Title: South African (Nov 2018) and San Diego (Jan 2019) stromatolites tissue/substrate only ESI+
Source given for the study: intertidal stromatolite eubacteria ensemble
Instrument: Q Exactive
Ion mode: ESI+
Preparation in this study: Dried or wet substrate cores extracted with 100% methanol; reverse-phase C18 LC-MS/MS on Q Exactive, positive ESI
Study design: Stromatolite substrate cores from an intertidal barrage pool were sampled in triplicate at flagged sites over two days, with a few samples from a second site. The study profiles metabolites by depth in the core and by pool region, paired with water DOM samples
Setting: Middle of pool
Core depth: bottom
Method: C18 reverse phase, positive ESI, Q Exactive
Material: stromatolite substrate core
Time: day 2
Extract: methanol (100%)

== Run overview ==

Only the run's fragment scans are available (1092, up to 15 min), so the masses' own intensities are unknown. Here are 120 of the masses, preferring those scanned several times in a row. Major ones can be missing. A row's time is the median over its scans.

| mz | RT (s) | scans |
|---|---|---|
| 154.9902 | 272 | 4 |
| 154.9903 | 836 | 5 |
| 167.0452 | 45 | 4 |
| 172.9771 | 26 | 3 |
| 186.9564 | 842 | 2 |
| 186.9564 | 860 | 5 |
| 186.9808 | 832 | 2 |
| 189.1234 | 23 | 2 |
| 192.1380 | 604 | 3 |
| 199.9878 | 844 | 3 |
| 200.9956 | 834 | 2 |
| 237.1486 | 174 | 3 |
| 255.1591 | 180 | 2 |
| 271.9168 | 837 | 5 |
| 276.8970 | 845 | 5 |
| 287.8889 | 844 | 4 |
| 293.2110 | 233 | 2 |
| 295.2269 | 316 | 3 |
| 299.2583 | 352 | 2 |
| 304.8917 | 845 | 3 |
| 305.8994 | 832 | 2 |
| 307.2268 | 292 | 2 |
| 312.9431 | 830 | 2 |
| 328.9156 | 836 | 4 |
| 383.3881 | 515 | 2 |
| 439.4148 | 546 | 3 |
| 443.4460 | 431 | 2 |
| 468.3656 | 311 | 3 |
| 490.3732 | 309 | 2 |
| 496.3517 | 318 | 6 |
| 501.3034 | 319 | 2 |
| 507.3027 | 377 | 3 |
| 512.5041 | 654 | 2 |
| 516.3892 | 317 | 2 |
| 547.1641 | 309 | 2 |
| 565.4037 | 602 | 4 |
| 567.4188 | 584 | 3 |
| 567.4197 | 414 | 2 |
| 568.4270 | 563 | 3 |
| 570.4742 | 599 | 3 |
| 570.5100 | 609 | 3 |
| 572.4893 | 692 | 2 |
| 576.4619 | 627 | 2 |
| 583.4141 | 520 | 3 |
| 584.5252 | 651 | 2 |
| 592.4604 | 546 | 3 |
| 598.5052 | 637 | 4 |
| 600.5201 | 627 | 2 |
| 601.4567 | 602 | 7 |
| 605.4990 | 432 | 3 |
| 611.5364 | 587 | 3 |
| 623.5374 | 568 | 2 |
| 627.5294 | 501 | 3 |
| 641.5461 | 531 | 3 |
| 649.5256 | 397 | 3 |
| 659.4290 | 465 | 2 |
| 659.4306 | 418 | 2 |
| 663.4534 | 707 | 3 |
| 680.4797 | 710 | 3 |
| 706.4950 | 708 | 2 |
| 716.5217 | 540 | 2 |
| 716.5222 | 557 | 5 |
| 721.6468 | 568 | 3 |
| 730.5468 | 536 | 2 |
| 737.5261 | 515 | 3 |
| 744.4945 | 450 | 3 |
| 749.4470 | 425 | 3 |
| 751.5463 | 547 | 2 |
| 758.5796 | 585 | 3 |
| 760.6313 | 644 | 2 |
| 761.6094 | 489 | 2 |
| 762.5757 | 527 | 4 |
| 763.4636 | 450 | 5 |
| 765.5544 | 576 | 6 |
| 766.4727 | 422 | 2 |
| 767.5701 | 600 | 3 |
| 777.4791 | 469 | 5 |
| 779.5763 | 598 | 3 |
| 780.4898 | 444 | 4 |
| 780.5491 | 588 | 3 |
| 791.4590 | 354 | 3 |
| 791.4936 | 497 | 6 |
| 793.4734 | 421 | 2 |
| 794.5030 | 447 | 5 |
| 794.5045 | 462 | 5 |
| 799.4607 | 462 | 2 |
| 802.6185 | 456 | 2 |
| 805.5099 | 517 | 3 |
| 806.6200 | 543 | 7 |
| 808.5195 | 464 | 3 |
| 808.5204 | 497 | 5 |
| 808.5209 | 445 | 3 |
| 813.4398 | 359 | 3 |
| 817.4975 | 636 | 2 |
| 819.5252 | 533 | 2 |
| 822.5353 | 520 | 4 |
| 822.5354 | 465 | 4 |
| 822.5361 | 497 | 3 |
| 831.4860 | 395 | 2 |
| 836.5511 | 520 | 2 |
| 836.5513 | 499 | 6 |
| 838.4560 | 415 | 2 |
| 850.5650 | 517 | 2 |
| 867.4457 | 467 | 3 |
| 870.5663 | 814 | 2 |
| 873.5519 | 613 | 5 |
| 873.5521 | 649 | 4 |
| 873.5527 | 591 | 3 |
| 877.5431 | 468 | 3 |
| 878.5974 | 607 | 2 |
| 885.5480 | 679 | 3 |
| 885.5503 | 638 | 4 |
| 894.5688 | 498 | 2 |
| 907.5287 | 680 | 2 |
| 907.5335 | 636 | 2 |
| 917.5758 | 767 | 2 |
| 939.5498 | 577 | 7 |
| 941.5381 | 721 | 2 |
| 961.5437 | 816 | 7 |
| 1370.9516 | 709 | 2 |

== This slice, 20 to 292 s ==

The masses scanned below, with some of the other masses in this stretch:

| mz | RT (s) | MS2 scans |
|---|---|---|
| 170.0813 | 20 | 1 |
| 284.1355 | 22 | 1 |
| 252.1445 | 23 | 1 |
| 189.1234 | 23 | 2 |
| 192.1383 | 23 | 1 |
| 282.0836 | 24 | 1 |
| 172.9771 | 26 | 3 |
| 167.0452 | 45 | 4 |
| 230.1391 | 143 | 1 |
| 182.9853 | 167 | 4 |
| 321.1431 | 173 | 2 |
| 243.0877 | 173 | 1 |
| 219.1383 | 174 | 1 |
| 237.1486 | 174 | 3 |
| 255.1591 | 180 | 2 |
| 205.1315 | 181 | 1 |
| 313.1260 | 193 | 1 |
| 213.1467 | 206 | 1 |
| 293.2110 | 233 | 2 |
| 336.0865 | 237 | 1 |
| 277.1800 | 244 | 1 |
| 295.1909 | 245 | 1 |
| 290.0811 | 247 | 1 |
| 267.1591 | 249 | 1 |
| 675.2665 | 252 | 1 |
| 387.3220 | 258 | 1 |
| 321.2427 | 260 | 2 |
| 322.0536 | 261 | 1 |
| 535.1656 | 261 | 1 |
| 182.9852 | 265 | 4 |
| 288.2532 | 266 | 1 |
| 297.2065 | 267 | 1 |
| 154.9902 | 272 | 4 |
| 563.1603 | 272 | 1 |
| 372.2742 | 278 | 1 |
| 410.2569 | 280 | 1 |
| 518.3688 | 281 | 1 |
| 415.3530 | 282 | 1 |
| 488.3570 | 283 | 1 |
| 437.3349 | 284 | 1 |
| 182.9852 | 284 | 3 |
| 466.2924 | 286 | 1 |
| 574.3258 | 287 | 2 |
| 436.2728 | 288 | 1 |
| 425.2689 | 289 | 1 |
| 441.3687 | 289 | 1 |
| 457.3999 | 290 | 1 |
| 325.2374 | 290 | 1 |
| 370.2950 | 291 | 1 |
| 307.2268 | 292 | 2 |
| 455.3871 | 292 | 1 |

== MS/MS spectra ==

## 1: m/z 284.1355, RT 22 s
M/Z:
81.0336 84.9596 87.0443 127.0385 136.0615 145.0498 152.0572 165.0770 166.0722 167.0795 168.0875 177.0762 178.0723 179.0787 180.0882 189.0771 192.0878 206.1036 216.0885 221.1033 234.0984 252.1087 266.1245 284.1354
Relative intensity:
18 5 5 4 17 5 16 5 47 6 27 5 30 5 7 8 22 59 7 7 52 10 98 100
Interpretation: C11H18N5O4+; most likely C11H17N5O4 as [M+H]+. No structure assigned. (p = 0.83).
Peaks:
  81.0336 = C5H5O+
  87.0443 = C4H7O2+ (loss of C7H11N5O2)
  127.0385 = C6H7O3+ (loss of C5H11N5O)
  136.0615 = C5H6N5+ (loss of C6H12O4)
  145.0498 = C6H9O4+ (loss of C5H9N5)
  152.0572 = C5H6N5O+ (loss of C6H12O3)
  165.0770 = C7H9N4O+ (loss of C4H9NO3)
  166.0722 = C6H8N5O+ (loss of C5H10O3)
  168.0875 = C6H10N5O+ (loss of C5H8O3)
  177.0762 = C8H9N4O+ (loss of C3H9NO3)
  178.0723 = C7H8N5O+ (loss of C4H10O3)
  180.0882 = C7H10N5O+ (loss of C4H8O3)
  189.0771 = C9H9N4O+
  192.0878 = C8H10N5O+ (loss of C3H8O3)
  206.1036 = C9H12N5O+ (loss of C2H6O3)
  216.0885 = C10H10N5O+
  221.1033 = C10H13N4O2+ (loss of CH5NO2)
  234.0984 = C10H12N5O2+
  252.1087 = C10H14N5O3+ (loss of CH4O)
  266.1245 = C11H16N5O3+ (loss of H2O)
  284.1354 = C11H18N5O4+ precursor

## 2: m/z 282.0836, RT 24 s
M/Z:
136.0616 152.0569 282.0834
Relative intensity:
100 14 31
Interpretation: C10H12N5O5+; most likely C10H11N5O5 as [M+H]+. No structure assigned. (p = 0.88).
Possible structures for C10H11N5O5 [M+H]+ (probability):
  9-riburonosyladenine, Nc1ncnc2c1ncn2C1OC(C(=O)O)C(O)C1O: 0.39
  other: 0.61
Peaks:
  136.0616 = C5H6N5+ (loss of C5H6O5)
  152.0569 = C5H6N5O+ (loss of C5H6O4)
  282.0834 = C10H12N5O5+ precursor

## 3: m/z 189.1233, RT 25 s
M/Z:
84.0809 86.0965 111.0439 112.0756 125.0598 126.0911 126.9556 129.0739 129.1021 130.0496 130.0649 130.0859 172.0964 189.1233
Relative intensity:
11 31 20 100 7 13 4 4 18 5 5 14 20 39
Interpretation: C8H17N2O3+; most likely C8H16N2O3 as [M+H]+. No structure assigned. (p = 0.95). Class: Carboxylic acids and derivatives.
Peaks:
  84.0809 = C5H10N+ (loss of C3H7NO3)
  86.0965 = C5H12N+ (loss of C3H5NO3)
  111.0439 = C6H7O2+
  112.0756 = C6H10NO+ (loss of C2H7NO2)
  125.0598 = C7H9O2+
  126.0911 = C7H12NO+ (loss of CH5NO2)
  129.1021 = C6H13N2O+ (loss of C2H4O2)
  130.0496 = C5H8NO3+ (loss of C3H9N)
  130.0859 = C6H12NO2+ (loss of C2H5NO)
  172.0964 = C8H14NO3+ (loss of NH3)
  189.1233 = C8H17N2O3+ precursor

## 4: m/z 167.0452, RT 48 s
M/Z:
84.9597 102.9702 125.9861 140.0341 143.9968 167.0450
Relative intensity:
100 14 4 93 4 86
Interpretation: C7H7N2O3+; most likely C7H6N2O3 as [M+H]+. No structure assigned.

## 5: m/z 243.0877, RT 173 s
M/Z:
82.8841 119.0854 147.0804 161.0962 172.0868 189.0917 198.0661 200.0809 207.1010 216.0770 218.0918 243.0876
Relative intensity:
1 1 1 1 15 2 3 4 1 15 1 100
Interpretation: [M+H]+ of C12H10N4O2: lumichrome, Cc1cc2nc3[nH]c(=O)[nH]c(=O)c3nc2cc1C. (p = 0.93). Class: Pteridines and derivatives.
Possible structures for C12H10N4O2 [M+H]+ (probability):
  lumichrome, Cc1cc2nc3[nH]c(=O)[nH]c(=O)c3nc2cc1C: 0.93
  other: 0.07
Peaks:
  119.0854 = C9H11+ (loss of C3N4O2)
  147.0804 = C10H11O+ (loss of C2N4O)
  172.0868 = C10H10N3+ (loss of C2HNO2)
  198.0661 = C11H8N3O+ (loss of CH3NO)
  200.0809 = C11H10N3O+ (loss of HNCO)
  216.0770 = C11H10N3O2+ (loss of HCN)
  243.0876 = C12H11N4O2+ precursor

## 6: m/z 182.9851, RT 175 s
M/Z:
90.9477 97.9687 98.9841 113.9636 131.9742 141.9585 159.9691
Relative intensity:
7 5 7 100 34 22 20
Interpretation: Reads as inorganic or metal-containing ion. (p = 0.80)

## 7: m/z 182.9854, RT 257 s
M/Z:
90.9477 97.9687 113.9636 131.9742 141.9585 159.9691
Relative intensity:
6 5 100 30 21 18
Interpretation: Reads as inorganic or metal-containing ion. (p = 0.80)

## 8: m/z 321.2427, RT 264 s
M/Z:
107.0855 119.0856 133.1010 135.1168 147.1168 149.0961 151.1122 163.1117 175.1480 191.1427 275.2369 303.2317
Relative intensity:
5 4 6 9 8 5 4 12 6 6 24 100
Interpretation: Tentatively 12,15-Epoxy-13,14-dimethyloctadeca-12,14,16-trienoic acid, CC=Cc1oc(CCCCCCCCCCC(=O)O)c(C)c1C or a related isomer (C20H32O3, [M+H]+). (p = 0.58).
Peaks:
  107.0855 = C8H11+
  119.0856 = C9H11+
  133.1010 = C10H13+ (loss of C10H20O3)
  135.1168 = C10H15+ (loss of C10H18O3)
  147.1168 = C11H15+ (loss of C9H18O3)
  149.0961 = C10H13O+ (loss of C10H20O2)
  151.1122 = C10H15O+ (loss of C10H18O2)
  163.1117 = C11H15O+ (loss of C9H18O2)
  175.1480 = C13H19+ (loss of C7H14O3)
  191.1427 = C13H19O+ (loss of C7H14O2)
  275.2369 = C19H31O+ (loss of CH2O2)
  303.2317 = C20H31O2+ (loss of H2O)

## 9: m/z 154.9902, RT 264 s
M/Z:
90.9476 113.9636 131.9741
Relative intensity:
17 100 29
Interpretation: Reads as inorganic or metal-containing ion. (p = 0.80)

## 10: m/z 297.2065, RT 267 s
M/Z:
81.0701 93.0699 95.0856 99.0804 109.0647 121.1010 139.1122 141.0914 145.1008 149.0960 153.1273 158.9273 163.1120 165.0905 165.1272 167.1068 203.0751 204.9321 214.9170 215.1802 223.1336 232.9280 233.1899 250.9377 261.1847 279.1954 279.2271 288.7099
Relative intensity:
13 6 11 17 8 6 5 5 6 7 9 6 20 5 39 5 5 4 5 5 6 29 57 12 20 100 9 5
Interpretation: Composition C17H29O4+; not identified further. (p = 0.99).
Peaks:
  81.0701 = C6H9+
  93.0699 = C7H9+
  95.0856 = C7H11+
  99.0804 = C6H11O+ (loss of C11H18O3)
  109.0647 = C7H9O+ (loss of C10H20O3)
  121.1010 = C9H13+ (loss of C8H16O4)
  139.1122 = C9H15O+ (loss of C8H14O3)
  141.0914 = C8H13O2+ (loss of C9H16O2)
  145.1008 = C11H13+
  149.0960 = C10H13O+ (loss of C7H16O3)
  153.1273 = C10H17O+ (loss of C7H12O3)
  163.1120 = C11H15O+ (loss of C6H14O3)
  165.0905 = C10H13O2+ (loss of C7H16O2)
  165.1272 = C11H17O+ (loss of C6H12O3)
  167.1068 = C10H15O2+ (loss of C7H14O2)
  215.1802 = C16H23+
  223.1336 = C13H19O3+ (loss of C4H10O)
  233.1899 = C16H25O+ (loss of CH2O2 + H2O)
  261.1847 = C17H25O2+ (loss of 2 H2O)
  279.1954 = C17H27O3+ (loss of H2O)

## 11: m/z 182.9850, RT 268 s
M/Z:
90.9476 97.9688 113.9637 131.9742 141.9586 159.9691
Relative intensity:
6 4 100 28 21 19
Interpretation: Reads as inorganic or metal-containing ion. (p = 0.80)

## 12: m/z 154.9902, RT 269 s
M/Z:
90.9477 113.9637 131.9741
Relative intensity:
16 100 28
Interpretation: Reads as inorganic or metal-containing ion. (p = 0.80)

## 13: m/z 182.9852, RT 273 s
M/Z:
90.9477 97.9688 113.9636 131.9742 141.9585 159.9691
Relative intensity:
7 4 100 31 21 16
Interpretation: Reads as inorganic or metal-containing ion. (p = 0.80)

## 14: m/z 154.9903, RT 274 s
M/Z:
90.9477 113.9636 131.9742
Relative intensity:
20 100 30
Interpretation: Reads as inorganic or metal-containing ion. (p = 0.80)

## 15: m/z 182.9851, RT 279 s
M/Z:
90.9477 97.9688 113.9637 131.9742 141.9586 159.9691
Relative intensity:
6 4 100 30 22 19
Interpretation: Reads as inorganic or metal-containing ion. (p = 0.80)

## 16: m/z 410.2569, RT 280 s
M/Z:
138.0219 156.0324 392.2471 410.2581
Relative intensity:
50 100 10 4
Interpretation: C19H40NO6S+; most likely C19H39NO6S as [M+H]+. No structure assigned. (p = 0.81).
Peaks:
  138.0219 = C3H8NO3S+
  156.0324 = C3H10NO4S+
  392.2471 = C19H38NO5S+ (loss of H2O)
  410.2581 = C19H40NO6S+ precursor

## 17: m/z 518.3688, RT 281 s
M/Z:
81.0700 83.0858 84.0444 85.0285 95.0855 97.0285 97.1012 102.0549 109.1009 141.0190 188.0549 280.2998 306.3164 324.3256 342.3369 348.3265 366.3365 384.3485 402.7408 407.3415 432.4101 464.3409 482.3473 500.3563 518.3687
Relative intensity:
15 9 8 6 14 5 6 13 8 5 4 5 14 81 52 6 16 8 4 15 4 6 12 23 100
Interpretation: Ion formula probably C27H52NO8+. (p = 0.76).
Peaks:
  81.0700 = C6H9+
  83.0858 = C6H11+
  84.0444 = C4H6NO+
  85.0285 = C4H5O2+
  95.0855 = C7H11+
  97.0285 = C5H5O2+
  97.1012 = C7H13+
  102.0549 = C4H8NO2+
  109.1009 = C8H13+
  141.0190 = C6H5O4+
  188.0549 = C7H10NO5+
  280.2998 = C19H38N+
  306.3164 = C21H40N+
  324.3256 = C21H42NO+ (loss of C6H10O7)
  342.3369 = C21H44NO2+ (loss of C6H8O6)
  348.3265 = C23H42NO+ (loss of C4H10O7)
  366.3365 = C23H44NO2+ (loss of C4H8O6)
  384.3485 = C23H46NO3+ (loss of C4H6O5)
  482.3473 = C27H48NO6+ (loss of 2 H2O)
  500.3563 = C27H50NO7+ (loss of H2O)
  518.3687 = C27H52NO8+ precursor

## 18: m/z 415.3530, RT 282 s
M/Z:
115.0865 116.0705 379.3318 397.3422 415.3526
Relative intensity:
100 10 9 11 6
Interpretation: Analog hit: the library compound | CCCCCCCCCCCCCCCCCC(=O)NC(CCCN)C(=O)O | [M+H]+ | delta +15.9949 | +O. 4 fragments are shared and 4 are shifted. That gives C23H46N2O4 ([M+H]+). Most simply an extra oxygen (hydroxylated or oxidized form), position undetermined. The formula is firmer than the structure.
Peaks:
  115.0865 = C5H11N2O+
  116.0705 = C5H10NO2+
  379.3318 = C23H43N2O2+ (loss of 2 H2O)
  397.3422 = C23H45N2O3+ (loss of H2O)
  415.3526 = C23H47N2O4+ precursor

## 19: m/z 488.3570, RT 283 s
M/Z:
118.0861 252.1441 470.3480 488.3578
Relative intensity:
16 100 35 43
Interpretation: Ion formula probably C26H50NO7+. (p = 0.74).
Peaks:
  118.0861 = C5H12NO2+
  252.1441 = C10H22NO6+
  470.3480 = C26H48NO6+ (loss of H2O)
  488.3578 = C26H50NO7+ precursor

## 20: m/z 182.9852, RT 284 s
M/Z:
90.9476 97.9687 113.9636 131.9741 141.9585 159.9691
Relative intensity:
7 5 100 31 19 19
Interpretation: Reads as inorganic or metal-containing ion. (p = 0.80)

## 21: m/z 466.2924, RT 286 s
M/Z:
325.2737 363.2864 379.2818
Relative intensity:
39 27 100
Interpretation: lysophosphatidylethanolamine; LPE 17:1; C22H44NO7P; [M+H]+. The chain is known only by its carbons and double bonds.
Peaks:
  325.2737 = C20H37O3+ (loss of C2H8NO4P)

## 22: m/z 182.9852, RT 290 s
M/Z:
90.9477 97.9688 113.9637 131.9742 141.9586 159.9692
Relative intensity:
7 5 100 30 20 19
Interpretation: Reads as inorganic or metal-containing ion. (p = 0.80)

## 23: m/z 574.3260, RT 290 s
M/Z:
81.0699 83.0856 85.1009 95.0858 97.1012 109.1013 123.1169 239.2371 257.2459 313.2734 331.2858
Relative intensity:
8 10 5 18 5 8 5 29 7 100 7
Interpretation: A weak lead: SQMG 16:0, C25H48O11S, [M+NH4]+. (p = 0.59).
Peaks:
  81.0699 = C6H9+
  83.0856 = C6H11+
  85.1009 = C6H13+
  95.0858 = C7H11+
  97.1012 = C7H13+
  109.1013 = C8H13+
  123.1169 = C9H15+
  239.2371 = C16H31O+
  313.2734 = C19H37O3+
  331.2858 = C19H39O4+

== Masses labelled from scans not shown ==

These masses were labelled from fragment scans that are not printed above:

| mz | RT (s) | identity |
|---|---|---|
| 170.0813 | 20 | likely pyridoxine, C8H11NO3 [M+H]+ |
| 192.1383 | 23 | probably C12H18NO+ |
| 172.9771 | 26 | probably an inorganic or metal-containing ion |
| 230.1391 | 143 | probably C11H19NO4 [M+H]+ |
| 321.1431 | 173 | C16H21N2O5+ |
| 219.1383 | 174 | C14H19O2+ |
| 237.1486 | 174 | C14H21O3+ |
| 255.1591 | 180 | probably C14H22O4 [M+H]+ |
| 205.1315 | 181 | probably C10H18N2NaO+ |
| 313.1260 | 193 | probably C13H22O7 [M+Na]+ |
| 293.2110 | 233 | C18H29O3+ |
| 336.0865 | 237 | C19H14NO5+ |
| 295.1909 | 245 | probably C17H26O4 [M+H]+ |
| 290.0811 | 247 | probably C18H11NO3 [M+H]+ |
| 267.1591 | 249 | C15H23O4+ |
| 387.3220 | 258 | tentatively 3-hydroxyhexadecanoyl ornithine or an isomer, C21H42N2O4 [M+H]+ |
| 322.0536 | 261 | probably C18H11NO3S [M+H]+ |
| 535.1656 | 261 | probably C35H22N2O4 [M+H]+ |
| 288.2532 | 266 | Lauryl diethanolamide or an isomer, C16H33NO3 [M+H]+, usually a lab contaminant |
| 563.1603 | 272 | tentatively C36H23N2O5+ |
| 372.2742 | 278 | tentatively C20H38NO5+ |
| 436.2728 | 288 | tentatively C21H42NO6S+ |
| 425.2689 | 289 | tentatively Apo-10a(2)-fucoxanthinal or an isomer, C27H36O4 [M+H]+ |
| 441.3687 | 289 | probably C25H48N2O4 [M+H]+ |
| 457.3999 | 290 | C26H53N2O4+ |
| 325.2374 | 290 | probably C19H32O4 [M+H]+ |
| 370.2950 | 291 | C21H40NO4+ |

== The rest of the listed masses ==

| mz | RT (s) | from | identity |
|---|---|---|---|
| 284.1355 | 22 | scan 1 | probably C11H17N5O4 [M+H]+ |
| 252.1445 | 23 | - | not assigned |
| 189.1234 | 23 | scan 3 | probably C8H16N2O3 [M+H]+ |
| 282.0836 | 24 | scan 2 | probably C10H11N5O5 [M+H]+ |
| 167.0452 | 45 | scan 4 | probably C7H6N2O3 [M+H]+ |
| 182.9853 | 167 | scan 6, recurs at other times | probably an inorganic or metal-containing ion (perhaps background, or a peak's tail) |
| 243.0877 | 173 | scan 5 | lumichrome, C12H10N4O2 [M+H]+ |
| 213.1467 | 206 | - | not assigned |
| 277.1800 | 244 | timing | probably [M+H-H2O]+ of the molecule that gives 295.1909 (C17H26O4) |
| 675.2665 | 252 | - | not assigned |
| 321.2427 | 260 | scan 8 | tentatively 12,15-Epoxy-13,14-dimethyloctadeca-12,14,16-trienoic acid or an isomer, C20H32O3 [M+H]+ |
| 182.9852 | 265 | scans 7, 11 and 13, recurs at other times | probably an inorganic or metal-containing ion (perhaps background, or a peak's tail) |
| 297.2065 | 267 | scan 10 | C17H29O4+ |
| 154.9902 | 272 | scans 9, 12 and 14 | probably an inorganic or metal-containing ion |
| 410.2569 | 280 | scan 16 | probably C19H39NO6S [M+H]+ |
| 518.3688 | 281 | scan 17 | tentatively C27H52NO8+ |
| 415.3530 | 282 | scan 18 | probably C23H46N2O4 [M+H]+ |
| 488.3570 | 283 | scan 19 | tentatively C26H50NO7+ |
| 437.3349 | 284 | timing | probably [M+Na]+ of the molecule that gives 415.3530 (C23H46N2O4) |
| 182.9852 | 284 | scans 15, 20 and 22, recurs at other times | probably an inorganic or metal-containing ion (perhaps background, or a peak's tail) |
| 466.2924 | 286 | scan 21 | LPE 17:1, C22H44NO7P [M+H]+ |
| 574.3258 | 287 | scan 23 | tentatively SQMG 16:0, C25H48O11S [M+NH4]+ |
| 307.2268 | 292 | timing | probably [M+H-H2O]+ of the molecule that gives 325.2374 (C19H32O4) |
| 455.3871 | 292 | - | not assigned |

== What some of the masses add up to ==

- At 245 s, 2 masses probably come from one molecule, C17H26O4: 295.1909 [M+H]+ and 277.1800 [M+H-H2O]+.
- At 282 s, 2 masses probably come from one molecule, C23H46N2O4: 415.3530 [M+H]+ and 437.3349 [M+Na]+.
- At 290 s, 2 masses probably come from one molecule, C19H32O4: 325.2374 [M+H]+ and 307.2268 [M+H-H2O]+.